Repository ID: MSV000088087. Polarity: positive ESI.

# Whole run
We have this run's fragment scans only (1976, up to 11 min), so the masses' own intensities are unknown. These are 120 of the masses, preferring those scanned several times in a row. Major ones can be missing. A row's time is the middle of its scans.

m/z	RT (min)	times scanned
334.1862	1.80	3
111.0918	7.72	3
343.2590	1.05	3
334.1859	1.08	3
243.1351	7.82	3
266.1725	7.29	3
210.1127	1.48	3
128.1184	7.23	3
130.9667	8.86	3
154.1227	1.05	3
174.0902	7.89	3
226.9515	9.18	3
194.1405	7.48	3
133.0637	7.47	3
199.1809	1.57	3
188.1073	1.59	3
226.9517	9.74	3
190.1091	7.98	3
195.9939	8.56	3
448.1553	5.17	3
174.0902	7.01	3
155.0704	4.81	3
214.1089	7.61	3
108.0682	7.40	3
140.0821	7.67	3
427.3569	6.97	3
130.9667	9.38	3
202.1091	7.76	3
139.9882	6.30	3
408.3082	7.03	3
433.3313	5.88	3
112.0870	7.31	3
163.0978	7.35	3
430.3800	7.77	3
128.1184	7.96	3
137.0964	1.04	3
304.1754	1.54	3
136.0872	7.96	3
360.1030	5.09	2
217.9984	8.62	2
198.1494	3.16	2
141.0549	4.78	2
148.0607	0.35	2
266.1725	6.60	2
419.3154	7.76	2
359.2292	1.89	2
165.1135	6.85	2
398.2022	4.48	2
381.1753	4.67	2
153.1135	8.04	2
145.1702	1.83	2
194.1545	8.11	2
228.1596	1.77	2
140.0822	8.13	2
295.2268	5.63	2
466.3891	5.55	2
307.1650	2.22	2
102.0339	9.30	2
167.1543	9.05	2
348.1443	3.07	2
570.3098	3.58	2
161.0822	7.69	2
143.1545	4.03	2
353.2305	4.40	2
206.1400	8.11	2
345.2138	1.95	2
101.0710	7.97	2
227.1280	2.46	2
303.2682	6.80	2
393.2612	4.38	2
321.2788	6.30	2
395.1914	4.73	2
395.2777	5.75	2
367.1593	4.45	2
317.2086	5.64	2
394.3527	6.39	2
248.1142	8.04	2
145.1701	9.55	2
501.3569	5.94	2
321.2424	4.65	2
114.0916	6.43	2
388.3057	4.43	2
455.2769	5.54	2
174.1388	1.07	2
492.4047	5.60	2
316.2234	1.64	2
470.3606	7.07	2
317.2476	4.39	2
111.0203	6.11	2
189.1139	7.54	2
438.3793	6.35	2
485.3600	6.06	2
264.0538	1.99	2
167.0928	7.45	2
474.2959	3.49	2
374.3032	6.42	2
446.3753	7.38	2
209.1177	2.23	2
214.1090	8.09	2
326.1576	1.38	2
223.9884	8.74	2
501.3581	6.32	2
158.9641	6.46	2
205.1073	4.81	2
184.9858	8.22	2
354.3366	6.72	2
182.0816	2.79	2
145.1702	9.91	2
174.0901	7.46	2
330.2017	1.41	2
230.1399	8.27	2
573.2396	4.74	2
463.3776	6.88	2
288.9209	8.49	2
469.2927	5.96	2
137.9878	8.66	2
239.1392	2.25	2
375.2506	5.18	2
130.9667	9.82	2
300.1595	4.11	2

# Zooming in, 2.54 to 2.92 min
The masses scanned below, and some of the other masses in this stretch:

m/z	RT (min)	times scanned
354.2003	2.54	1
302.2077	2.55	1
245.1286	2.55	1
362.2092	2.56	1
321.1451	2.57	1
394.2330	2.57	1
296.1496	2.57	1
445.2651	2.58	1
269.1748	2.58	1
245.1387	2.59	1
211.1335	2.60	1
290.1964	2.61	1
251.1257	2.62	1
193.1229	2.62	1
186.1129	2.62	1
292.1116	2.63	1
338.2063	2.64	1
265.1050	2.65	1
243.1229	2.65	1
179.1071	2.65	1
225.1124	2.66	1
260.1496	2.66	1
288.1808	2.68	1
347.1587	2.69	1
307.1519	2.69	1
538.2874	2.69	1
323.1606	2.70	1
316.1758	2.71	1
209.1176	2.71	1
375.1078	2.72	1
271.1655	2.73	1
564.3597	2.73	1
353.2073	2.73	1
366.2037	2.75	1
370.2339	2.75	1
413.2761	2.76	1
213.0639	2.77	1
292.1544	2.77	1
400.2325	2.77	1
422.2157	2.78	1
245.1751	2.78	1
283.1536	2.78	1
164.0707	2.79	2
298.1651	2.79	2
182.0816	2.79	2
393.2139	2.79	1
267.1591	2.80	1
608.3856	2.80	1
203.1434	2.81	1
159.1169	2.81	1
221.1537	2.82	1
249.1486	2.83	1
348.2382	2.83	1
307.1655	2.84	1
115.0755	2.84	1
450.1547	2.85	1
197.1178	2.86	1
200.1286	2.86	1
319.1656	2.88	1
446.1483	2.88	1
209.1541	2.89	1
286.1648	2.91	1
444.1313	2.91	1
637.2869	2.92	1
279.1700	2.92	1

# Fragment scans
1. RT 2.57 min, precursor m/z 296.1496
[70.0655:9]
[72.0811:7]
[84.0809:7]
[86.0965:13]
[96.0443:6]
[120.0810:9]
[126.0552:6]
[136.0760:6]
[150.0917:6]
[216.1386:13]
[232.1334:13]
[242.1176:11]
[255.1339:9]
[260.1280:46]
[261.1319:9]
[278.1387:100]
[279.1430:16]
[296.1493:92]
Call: C15H22NO5+; most likely C15H21NO5 as [M+H]+. No structure assigned. (p = 0.89).
Peak assignments:
- 70.0655 = C4H8N+
- 72.0811 = C4H10N+
- 84.0809 = C5H10N+
- 86.0965 = C5H12N+
- 96.0443 = C5H6NO+
- 120.0810 = C8H10N+
- 126.0552 = C6H8NO2+
- 136.0760 = C8H10NO+
- 150.0917 = C9H12NO+
- 216.1386 = C14H18NO+ loss of CH4O4
- 232.1334 = C14H18NO2+ loss of CH2O2 + H2O
- 242.1176 = C15H16NO2+ loss of 3 H2O
- 260.1280 = C15H18NO3+ loss of 2 H2O
- 278.1387 = C15H20NO4+ loss of H2O
- 296.1493 = precursor

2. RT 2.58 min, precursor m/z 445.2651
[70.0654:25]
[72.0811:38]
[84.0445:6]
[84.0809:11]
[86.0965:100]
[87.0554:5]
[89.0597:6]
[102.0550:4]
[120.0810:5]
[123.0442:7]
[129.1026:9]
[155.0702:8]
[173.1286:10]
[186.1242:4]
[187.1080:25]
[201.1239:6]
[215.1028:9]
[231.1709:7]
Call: C20H37N4O7+; most likely C20H36N4O7 as [M+H]+. No structure assigned. (p = 0.97).
Peak assignments:
- 70.0654 = C4H8N+
- 72.0811 = C4H10N+
- 84.0445 = C4H6NO+
- 84.0809 = C5H10N+
- 86.0965 = C5H12N+
- 87.0554 = C3H7N2O+
- 89.0597 = C4H9O2+
- 102.0550 = C4H8NO2+
- 120.0810 = C8H10N+
- 123.0442 = C7H7O2+
- 129.1026 = C6H13N2O+
- 155.0702 = C8H11O3+
- 173.1286 = C8H17N2O2+
- 186.1242 = C8H16N3O2+
- 187.1080 = C8H15N2O3+
- 201.1239 = C9H17N2O3+
- 215.1028 = C9H15N2O4+
- 231.1709 = C11H23N2O3+

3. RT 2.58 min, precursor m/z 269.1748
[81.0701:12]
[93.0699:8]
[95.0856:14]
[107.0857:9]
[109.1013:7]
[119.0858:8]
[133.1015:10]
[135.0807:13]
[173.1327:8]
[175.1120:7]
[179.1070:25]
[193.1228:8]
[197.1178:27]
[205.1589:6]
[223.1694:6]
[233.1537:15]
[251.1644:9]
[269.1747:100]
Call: Formula only (level 4): C15H24O4, [M+H]+.
Peak assignments:
- 81.0701 = C6H9+
- 93.0699 = C7H9+
- 95.0856 = C7H11+
- 107.0857 = C8H11+
- 109.1013 = C8H13+
- 119.0858 = C9H11+
- 133.1015 = C10H13+
- 135.0807 = C9H11O+
- 173.1327 = C13H17+
- 175.1120 = C12H15O+
- 179.1070 = C11H15O2+ loss of C4H10O2
- 193.1228 = C12H17O2+ loss of C3H8O2
- 197.1178 = C11H17O3+ loss of C4H8O
- 205.1589 = C14H21O+ loss of CH2O2 + H2O
- 223.1694 = C14H23O2+ loss of CH2O2
- 233.1537 = C15H21O2+ loss of 2 H2O
- 251.1644 = C15H23O3+ loss of H2O
- 269.1747 = precursor

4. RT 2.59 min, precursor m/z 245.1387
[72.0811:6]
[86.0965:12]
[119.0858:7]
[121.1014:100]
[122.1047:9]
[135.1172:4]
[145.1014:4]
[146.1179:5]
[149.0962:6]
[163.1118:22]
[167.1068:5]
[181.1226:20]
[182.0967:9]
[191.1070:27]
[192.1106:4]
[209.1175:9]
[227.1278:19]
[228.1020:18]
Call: Formula C12H20O5 ([M+H]+), rings plus double bonds: 3. No structure assigned.
Peak assignments:
- 119.0858 = C9H11+
- 121.1014 = C9H13+
- 135.1172 = C10H15+
- 145.1014 = C11H13+
- 149.0962 = C10H13O+
- 163.1118 = C11H15O+
- 167.1068 = C10H15O2+ loss of C2H6O3
- 181.1226 = C11H17O2+ loss of CH2O2 + H2O
- 191.1070 = C12H15O2+ loss of 3 H2O
- 209.1175 = C12H17O3+ loss of 2 H2O
- 227.1278 = C12H19O4+ loss of H2O

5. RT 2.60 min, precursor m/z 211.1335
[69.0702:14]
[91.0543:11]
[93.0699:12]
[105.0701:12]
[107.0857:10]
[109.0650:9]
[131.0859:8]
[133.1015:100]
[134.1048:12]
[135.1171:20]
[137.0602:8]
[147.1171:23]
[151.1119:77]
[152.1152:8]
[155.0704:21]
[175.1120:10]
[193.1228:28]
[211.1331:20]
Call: C12H18O3, seen as [M+H]+. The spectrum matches Jasmonic acid, O=C1CCC(CC(=O)O)C1CC=CCC (MSI level 2). Compound class: Lipids and lipid-like molecules > Fatty Acyls.
Peak assignments:
- 69.0702 = C5H9+ (*CC=CCC)
- 91.0543 = C7H7+
- 93.0699 = C7H9+
- 105.0701 = C8H9+
- 107.0857 = C8H11+
- 109.0650 = C7H9O+
- 131.0859 = C10H11+
- 133.1015 = C10H13+ loss of C2H6O3
- 137.0602 = C8H9O2+ loss of C4H10O
- 147.1171 = C11H15+ loss of CH2O2 + H2O
- 151.1119 = C10H15O+ (*C1CCC(=O)C1CC=CCC)
- 155.0704 = C8H11O3+ (*CC1C(=O)CCC1CC(=O)O)
- 175.1120 = C12H15O+ loss of 2 H2O
- 193.1228 = C12H17O2+ loss of H2O
- 211.1331 = precursor

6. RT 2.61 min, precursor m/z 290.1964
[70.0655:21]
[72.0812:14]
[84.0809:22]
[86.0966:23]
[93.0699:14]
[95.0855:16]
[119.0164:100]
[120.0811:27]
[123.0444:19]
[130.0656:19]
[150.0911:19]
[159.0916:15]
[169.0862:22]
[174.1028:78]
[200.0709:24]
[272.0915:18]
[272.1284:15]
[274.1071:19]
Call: The ion is C14H28NO5+. This scan alone may not settle the call.

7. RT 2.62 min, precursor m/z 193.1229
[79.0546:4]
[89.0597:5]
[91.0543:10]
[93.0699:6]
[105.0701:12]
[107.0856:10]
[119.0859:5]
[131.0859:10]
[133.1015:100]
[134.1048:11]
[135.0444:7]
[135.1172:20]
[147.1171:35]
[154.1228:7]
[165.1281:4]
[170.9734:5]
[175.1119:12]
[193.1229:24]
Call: Appears at about the same time as scan 5, and the two masses fit one molecule, C12H18O3, as [M+H]+ there and [M+H-H2O]+ here. The ion is then C12H17O2+.
Peak assignments:
- 91.0543 = C7H7+
- 93.0699 = C7H9+
- 105.0701 = C8H9+ loss of C4H8O2
- 107.0856 = C8H11+ loss of C4H6O2
- 119.0859 = C9H11+ loss of C3H6O2
- 131.0859 = C10H11+ loss of C2H6O2
- 133.1015 = C10H13+ loss of C2H4O2
- 135.0444 = C8H7O2+ loss of C4H10
- 135.1172 = C10H15+ loss of C2H2O2
- 147.1171 = C11H15+ loss of CH2O2
- 175.1119 = C12H15O+ loss of H2O
- 193.1229 = precursor
Chance of each structure for C12H16O2 [M+H]+:
- CC(=O)OC1CC2CC1C1CC=CC21 (0.21)
- C=C(C)C1C=CC2(C)OC(=O)CC2C1 (0.06)
- other (0.73)

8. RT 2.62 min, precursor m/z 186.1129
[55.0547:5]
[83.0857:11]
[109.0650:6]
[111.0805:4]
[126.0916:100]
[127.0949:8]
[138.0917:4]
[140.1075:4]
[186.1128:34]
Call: C9H16NO3+; most likely C9H15NO3 as [M+H]+. No structure assigned. (p = 0.91).
Peak assignments:
- 55.0547 = C4H7+
- 83.0857 = C6H11+
- 109.0650 = C7H9O+ loss of C2H7NO2
- 126.0916 = C7H12NO+ loss of C2H4O2
- 186.1128 = precursor

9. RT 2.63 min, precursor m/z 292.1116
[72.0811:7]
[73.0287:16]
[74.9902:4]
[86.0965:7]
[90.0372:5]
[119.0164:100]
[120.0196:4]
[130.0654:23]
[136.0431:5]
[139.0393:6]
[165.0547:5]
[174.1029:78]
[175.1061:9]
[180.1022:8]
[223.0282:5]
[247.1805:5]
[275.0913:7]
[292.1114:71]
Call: C14H18N3O2S+; most likely C14H17N3O2S as [M+H]+. No structure assigned. (p = 0.70).
Peak assignments:
- 72.0811 = C4H10N+
- 73.0287 = C3H5O2+
- 74.9902 = C2H3OS+
- 86.0965 = C5H12N+
- 90.0372 = C3H8NS+
- 119.0164 = C4H7O2S+
- 130.0654 = C9H8N+
- 136.0431 = C4H10NO2S+
- 174.1029 = C10H12N3+
- 180.1022 = C10H14NO2+
- 292.1114 = precursor

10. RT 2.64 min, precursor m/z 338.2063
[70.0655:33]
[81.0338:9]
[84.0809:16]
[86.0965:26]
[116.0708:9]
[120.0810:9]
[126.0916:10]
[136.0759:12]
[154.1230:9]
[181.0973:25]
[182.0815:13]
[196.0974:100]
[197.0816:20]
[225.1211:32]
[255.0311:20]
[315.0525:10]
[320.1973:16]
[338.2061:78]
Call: C15H29N3NaO4+; most likely C15H29N3O4 as [M+Na]+. No structure assigned. (p = 0.85).
Peak assignments:
- 70.0655 = C4H8N+
- 81.0338 = C5H5O+
- 84.0809 = C5H10N+
- 86.0965 = C5H12N+
- 116.0708 = C5H10NO2+
- 120.0810 = C8H10N+
- 126.0916 = C7H12NO+
- 136.0759 = C8H10NO+
- 154.1230 = C9H16NO+
- 181.0973 = C9H13N2O2+
- 182.0815 = C9H12NO3+
- 196.0974 = C10H14NO3+
- 197.0816 = C10H13O4+
- 225.1211 = C9H18N2NaO3+
- 338.2061 = precursor

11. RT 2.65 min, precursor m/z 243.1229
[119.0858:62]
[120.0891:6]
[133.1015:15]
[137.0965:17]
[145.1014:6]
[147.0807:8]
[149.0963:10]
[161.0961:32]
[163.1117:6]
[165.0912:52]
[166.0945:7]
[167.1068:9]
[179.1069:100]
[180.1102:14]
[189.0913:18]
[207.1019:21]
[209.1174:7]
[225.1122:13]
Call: The ion is C12H19O5+. (p = 1.00).
Peak assignments:
- 119.0858 = C9H11+
- 133.1015 = C10H13+
- 137.0965 = C9H13O+
- 145.1014 = C11H13+
- 147.0807 = C10H11O+
- 149.0963 = C10H13O+ loss of C2H6O4
- 161.0961 = C11H13O+
- 163.1117 = C11H15O+ loss of CH4O4
- 165.0912 = C10H13O2+ loss of C2H6O3
- 167.1068 = C10H15O2+ loss of C2H4O3
- 179.1069 = C11H15O2+ loss of CH2O2 + H2O
- 189.0913 = C12H13O2+ loss of 3 H2O
- 207.1019 = C12H15O3+ loss of 2 H2O
- 225.1122 = C12H17O4+ loss of H2O

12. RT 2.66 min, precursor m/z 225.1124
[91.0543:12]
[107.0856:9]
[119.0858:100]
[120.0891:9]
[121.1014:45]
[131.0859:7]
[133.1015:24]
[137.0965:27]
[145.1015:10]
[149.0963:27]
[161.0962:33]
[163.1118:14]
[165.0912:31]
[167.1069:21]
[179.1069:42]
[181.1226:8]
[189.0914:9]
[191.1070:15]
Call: The ion is C12H17O4+. (p = 1.00).
Peak assignments:
- 91.0543 = C7H7+
- 107.0856 = C8H11+
- 119.0858 = C9H11+
- 121.1014 = C9H13+
- 131.0859 = C10H11+ loss of C2H6O4
- 133.1015 = C10H13+ loss of C2H4O4
- 137.0965 = C9H13O+ loss of C3H4O3
- 145.1015 = C11H13+ loss of CH4O4
- 149.0963 = C10H13O+ loss of C2H4O3
- 161.0962 = C11H13O+ loss of CH2O2 + H2O
- 163.1118 = C11H15O+ loss of CH2O3
- 165.0912 = C10H13O2+ loss of C2H4O2
- 167.1069 = C10H15O2+ loss of C2H2O2
- 179.1069 = C11H15O2+ loss of CH2O2
- 181.1226 = C11H17O2+ loss of CO2
- 189.0914 = C12H13O2+ loss of 2 H2O

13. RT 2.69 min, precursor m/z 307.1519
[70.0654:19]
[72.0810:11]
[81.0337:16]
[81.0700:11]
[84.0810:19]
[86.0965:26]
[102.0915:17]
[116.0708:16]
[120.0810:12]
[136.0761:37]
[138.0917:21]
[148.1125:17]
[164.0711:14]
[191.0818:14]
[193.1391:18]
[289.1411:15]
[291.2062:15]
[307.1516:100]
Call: Losses from the precursor: H2O to 289.1411. Small ions: 148.1125 C10H14N+, 138.0917 C8H12NO+, 136.0761 C8H10NO+, 120.0810 C8H10N+, 116.0708 C5H10NO2+, 102.0915 C5H12NO+, 86.0965 C5H12N+, 84.0810 C5H10N+, 81.0700 C6H9+, 81.0337 C5H5O+, 72.0810 C4H10N+, 70.0654 C4H8N+. Commonly read as 136.0761 (tyrosine immonium), 120.0810 (phenylalanine immonium), 86.0965 (leucine or isoleucine immonium), though other structures fit.

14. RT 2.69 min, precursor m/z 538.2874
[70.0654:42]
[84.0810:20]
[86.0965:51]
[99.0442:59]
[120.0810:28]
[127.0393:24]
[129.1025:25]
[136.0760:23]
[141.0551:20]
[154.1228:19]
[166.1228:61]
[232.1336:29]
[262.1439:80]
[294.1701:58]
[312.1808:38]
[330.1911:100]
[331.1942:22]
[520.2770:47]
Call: Tentative composition C24H44NO12+. (p = 0.69).
Peak assignments:
- 70.0654 = C4H8N+
- 84.0810 = C5H10N+
- 86.0965 = C5H12N+
- 99.0442 = C5H7O2+
- 120.0810 = C8H10N+
- 127.0393 = C6H7O3+
- 136.0760 = C8H10NO+
- 141.0551 = C7H9O3+
- 154.1228 = C9H16NO+
- 166.1228 = C10H16NO+
- 232.1336 = C14H18NO2+
- 262.1439 = C15H20NO3+
- 294.1701 = C16H24NO4+
- 312.1808 = C16H26NO5+
- 330.1911 = C16H28NO6+
- 520.2770 = C24H42NO11+ loss of H2O

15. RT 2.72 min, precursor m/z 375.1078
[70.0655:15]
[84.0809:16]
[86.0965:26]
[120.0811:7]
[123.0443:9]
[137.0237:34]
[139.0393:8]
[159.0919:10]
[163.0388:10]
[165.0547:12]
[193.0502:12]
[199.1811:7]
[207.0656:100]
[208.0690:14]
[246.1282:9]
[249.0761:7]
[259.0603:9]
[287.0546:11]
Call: Small ions: 159.0919 C10H11N2+, 139.0393 C7H7O3+, 123.0443 C7H7O2+, 120.0811 C8H10N+, 86.0965 C5H12N+, 84.0809 C5H10N+, 70.0655 C4H8N+. Commonly read as 86.0965 (leucine or isoleucine immonium), 84.0809 (lysine or pipecolate immonium), 70.0655 (proline immonium), though other structures fit.

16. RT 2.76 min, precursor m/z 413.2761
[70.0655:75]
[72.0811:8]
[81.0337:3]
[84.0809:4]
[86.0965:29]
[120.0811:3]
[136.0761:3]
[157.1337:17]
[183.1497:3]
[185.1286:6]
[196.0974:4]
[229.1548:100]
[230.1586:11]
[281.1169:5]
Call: C20H37N4O5+; most likely C20H36N4O5 as [M+H]+. No structure assigned. (p = 0.99). Likely class: Polypeptides.
Peak assignments:
- 70.0655 = C4H8N+
- 72.0811 = C4H10N+
- 86.0965 = C5H12N+
- 157.1337 = C8H17N2O+
- 185.1286 = C9H17N2O2+
- 229.1548 = C11H21N2O3+

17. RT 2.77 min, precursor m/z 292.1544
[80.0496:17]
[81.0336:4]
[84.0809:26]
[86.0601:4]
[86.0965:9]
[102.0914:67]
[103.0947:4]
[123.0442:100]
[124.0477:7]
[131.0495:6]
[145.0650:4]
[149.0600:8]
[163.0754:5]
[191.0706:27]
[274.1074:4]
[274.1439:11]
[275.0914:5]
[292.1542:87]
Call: The ion is C16H22NO4+. (p = 0.98).
Peak assignments:
- 80.0496 = C5H6N+
- 84.0809 = C5H10N+
- 86.0601 = C4H8NO+
- 86.0965 = C5H12N+
- 102.0914 = C5H12NO+
- 123.0442 = C7H7O2+
- 131.0495 = C9H7O+
- 149.0600 = C9H9O2+
- 163.0754 = C10H11O2+
- 191.0706 = C11H11O3+
- 274.1439 = C16H20NO3+ loss of H2O
- 292.1542 = precursor

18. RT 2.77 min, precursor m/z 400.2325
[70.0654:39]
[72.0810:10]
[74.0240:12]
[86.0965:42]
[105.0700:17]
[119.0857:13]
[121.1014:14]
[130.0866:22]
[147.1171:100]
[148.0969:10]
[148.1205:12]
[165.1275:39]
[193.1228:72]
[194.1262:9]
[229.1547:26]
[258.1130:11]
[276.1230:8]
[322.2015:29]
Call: Tentative composition C20H34NO7+. (p = 0.56).
Peak assignments:
- 70.0654 = C4H8N+
- 72.0810 = C4H10N+
- 74.0240 = C2H4NO2+
- 86.0965 = C5H12N+
- 105.0700 = C8H9+
- 119.0857 = C9H11+
- 121.1014 = C9H13+
- 130.0866 = C6H12NO2+
- 147.1171 = C11H15+
- 148.0969 = C6H14NO3+
- 165.1275 = C11H17O+
- 193.1228 = C12H17O2+
- 322.2015 = C18H28NO4+ loss of C2H6O3

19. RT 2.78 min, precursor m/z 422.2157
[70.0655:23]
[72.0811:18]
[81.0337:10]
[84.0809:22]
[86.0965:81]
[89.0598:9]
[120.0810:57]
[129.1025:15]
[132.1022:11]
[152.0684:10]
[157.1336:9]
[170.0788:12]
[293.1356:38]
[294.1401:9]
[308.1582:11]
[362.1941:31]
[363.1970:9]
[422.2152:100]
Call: Tentative composition C20H33NNaO7+. Another ion of the same compound would help confirm this. (p = 0.57).
Peak assignments:
- 70.0655 = C4H8N+
- 72.0811 = C4H10N+
- 81.0337 = C5H5O+
- 84.0809 = C5H10N+
- 86.0965 = C5H12N+
- 89.0598 = C4H9O2+
- 120.0810 = C8H10N+
- 132.1022 = C6H14NO2+
- 152.0684 = C6H11NNaO2+
- 170.0788 = C6H13NNaO3+
- 293.1356 = C14H22NaO5+
- 362.1941 = C18H29NNaO5+ loss of C2H4O2
- 422.2152 = precursor

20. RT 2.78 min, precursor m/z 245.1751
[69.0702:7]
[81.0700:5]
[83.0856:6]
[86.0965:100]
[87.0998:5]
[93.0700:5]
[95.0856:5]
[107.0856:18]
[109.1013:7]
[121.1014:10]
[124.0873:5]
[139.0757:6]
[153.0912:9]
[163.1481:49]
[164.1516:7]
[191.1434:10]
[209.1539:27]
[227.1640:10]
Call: Losses from the precursor: 2 H2O to 209.1539, 3 H2O to 191.1434. Small ions: 124.0873 C6H10N3+, 109.1013 C8H13+, 95.0856 C7H11+, 86.0965 C5H12N+, 83.0856 C6H11+, 69.0702 C5H9+. Commonly read as 86.0965 (leucine or isoleucine immonium), though other structures fit.

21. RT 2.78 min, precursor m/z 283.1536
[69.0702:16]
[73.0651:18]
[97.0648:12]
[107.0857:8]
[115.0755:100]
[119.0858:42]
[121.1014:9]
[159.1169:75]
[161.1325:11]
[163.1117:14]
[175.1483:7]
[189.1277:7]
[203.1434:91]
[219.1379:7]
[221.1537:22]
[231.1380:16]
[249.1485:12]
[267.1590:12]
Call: C15H23O5+; most likely C15H22O5 as [M+H]+. No structure assigned. (p = 0.75).
Peak assignments:
- 69.0702 = C5H9+
- 73.0651 = C4H9O+
- 97.0648 = C6H9O+
- 107.0857 = C8H11+
- 115.0755 = C6H11O2+
- 119.0858 = C9H11+
- 121.1014 = C9H13+
- 159.1169 = C12H15+
- 161.1325 = C12H17+
- 163.1117 = C11H15O+
- 175.1483 = C13H19+
- 189.1277 = C13H17O+ loss of C2H6O4
- 203.1434 = C14H19O+ loss of CH4O4
- 219.1379 = C14H19O2+ loss of CH2O2 + H2O
- 221.1537 = C14H21O2+ loss of CH2O3
Chance of each structure for C15H22O5 [M+H]+:
- artemisinin, CC1CCC2C(C)C(=O)OC3OC4(C)CCC1C32OO4 (0.28)
- CC1CCC2C(C)C(=O)OC23C2OOC(C)(CCC13)O2 (0.15)
- CCC12CCC3C(C)CCC4CC(=O)OC(O1)C43OO2 (0.04)
- other (0.53)

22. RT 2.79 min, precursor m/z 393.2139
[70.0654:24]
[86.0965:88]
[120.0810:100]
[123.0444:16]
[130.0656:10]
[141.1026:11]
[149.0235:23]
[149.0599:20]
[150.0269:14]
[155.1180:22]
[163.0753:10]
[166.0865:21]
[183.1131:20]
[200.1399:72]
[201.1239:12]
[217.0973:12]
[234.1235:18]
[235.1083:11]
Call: Tentatively Asn-Ile-Phe, CCC(C)C(NC(=O)C(N)CC(N)=O)C(=O)NC(Cc1ccccc1)C(=O)O or a related isomer (C19H28N4O5, [M+H]+). (p = 0.52). Likely class: Polypeptides.
Peak assignments:
- 70.0654 = C4H8N+
- 86.0965 = C5H12N+
- 120.0810 = C8H10N+
- 123.0444 = C7H7O2+
- 130.0656 = C9H8N+
- 141.1026 = C7H13N2O+
- 149.0235 = C8H5O3+
- 149.0599 = C9H9O2+
- 155.1180 = C8H15N2O+
- 163.0753 = C10H11O2+
- 166.0865 = C9H12NO2+
- 183.1131 = C9H15N2O2+
- 200.1399 = C9H18N3O2+
- 201.1239 = C9H17N2O3+
- 217.0973 = C12H13N2O2+
- 234.1235 = C12H16N3O2+
- 235.1083 = C12H15N2O3+

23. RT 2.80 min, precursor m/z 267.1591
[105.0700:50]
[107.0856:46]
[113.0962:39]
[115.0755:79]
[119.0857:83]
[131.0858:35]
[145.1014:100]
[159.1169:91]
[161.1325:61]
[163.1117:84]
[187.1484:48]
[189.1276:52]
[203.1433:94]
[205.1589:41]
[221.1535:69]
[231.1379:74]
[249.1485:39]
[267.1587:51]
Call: The ion is C15H23O4+. (p = 1.00).
Peak assignments:
- 105.0700 = C8H9+
- 107.0856 = C8H11+
- 113.0962 = C7H13O+
- 115.0755 = C6H11O2+
- 119.0857 = C9H11+
- 131.0858 = C10H11+
- 145.1014 = C11H13+
- 159.1169 = C12H15+
- 161.1325 = C12H17+
- 163.1117 = C11H15O+
- 187.1484 = C14H19+ loss of CH4O4
- 189.1276 = C13H17O+ loss of C2H6O3
- 203.1433 = C14H19O+ loss of CH2O2 + H2O
- 205.1589 = C14H21O+ loss of CH2O3
- 221.1535 = C14H21O2+ loss of CH2O2
- 231.1379 = C15H19O2+ loss of 2 H2O
- 249.1485 = C15H21O3+ loss of H2O
- 267.1587 = precursor

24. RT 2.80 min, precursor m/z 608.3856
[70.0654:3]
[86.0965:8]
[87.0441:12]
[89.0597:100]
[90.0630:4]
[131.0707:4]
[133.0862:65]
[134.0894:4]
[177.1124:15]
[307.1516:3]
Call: The ion is C26H58NO14+. (p = 0.99). Likely class: Organooxygen compounds.
Peak assignments:
- 87.0441 = C4H7O2+
- 89.0597 = C4H9O2+
- 131.0707 = C6H11O3+
- 133.0862 = C6H13O3+
- 177.1124 = C8H17O4+

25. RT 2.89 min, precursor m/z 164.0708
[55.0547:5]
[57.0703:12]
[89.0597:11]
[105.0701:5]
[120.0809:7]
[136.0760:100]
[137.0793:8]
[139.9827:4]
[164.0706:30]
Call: The ion is C9H10NO2+. (p = 0.95).
Peak assignments:
- 55.0547 = C4H7+
- 105.0701 = C8H9+ loss of CHNO2
- 120.0809 = C8H10N+ loss of CO2
- 136.0760 = C8H10NO+ loss of CO
- 164.0706 = precursor

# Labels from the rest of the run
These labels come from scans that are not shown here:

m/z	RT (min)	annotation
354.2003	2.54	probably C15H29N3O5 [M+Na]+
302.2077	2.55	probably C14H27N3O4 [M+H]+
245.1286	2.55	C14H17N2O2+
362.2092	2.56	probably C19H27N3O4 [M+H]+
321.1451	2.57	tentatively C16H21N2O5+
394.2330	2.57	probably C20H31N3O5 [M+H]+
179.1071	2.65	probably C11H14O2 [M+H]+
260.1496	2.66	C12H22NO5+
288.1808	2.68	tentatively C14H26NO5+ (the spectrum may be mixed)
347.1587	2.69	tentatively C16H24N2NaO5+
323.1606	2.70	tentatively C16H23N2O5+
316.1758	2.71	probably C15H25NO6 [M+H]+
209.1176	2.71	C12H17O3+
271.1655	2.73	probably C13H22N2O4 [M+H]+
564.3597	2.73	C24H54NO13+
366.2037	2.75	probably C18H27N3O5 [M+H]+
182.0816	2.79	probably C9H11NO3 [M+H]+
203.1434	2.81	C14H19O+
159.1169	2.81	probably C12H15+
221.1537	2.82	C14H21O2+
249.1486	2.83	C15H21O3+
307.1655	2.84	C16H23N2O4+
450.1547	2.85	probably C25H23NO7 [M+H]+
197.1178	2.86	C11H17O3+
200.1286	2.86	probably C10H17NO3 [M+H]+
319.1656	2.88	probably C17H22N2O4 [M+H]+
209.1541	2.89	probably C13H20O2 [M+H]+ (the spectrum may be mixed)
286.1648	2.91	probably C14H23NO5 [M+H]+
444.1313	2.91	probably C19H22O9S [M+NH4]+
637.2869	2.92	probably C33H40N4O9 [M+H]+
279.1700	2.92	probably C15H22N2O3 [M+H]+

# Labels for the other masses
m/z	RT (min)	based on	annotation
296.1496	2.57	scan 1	probably C15H21NO5 [M+H]+
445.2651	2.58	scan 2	probably C20H36N4O7 [M+H]+
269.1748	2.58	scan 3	probably C15H24O4 [M+H]+
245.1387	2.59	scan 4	probably C12H20O5 [M+H]+
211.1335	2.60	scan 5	putatively Jasmonic acid, C12H18O3 [M+H]+
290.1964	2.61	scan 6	probably C14H28NO5+
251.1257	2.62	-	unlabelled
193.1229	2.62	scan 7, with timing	probably [M+H-H2O]+ of the molecule that gives 211.1335 (putatively Jasmonic acid)
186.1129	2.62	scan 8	probably C9H15NO3 [M+H]+
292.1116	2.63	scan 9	probably C14H17N3O2S [M+H]+
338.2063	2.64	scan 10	probably C15H29N3O4 [M+Na]+
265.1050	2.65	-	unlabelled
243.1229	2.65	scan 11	C12H19O5+
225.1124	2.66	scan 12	C12H17O4+
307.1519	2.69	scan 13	unlabelled
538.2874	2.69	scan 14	tentatively C24H44NO12+
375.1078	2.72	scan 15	unlabelled
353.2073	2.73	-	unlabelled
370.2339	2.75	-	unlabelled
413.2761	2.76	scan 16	probably C20H36N4O5 [M+H]+
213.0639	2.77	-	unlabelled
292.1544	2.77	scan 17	C16H22NO4+
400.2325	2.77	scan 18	tentatively C20H34NO7+
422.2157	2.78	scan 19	tentatively C20H33NNaO7+
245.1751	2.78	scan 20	unlabelled
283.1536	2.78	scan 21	probably C15H22O5 [M+H]+
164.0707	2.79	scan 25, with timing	probably [M+H-H2O]+ of the molecule that gives 182.0816 (C9H11NO3)
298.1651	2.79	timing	probably [M+H-H2O]+ of the molecule that gives 316.1758 (C15H25NO6)
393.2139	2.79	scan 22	tentatively Asn-Ile-Phe or an isomer, C19H28N4O5 [M+H]+
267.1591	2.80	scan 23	C15H23O4+
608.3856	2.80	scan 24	C26H58NO14+
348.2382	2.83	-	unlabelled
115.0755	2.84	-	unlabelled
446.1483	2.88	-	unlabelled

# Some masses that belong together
- At 2.60 min, 2 masses probably come from one molecule, putatively Jasmonic acid (C12H18O3): 211.1335 [M+H]+ and 193.1229 [M+H-H2O]+.
- At 2.71 min, 2 masses probably come from one molecule, C15H25NO6: 316.1758 [M+H]+ and 298.1651 [M+H-H2O]+.
- At 2.79 min, 2 masses probably come from one molecule, C9H11NO3: 182.0816 [M+H]+ and 164.0707 [M+H-H2O]+.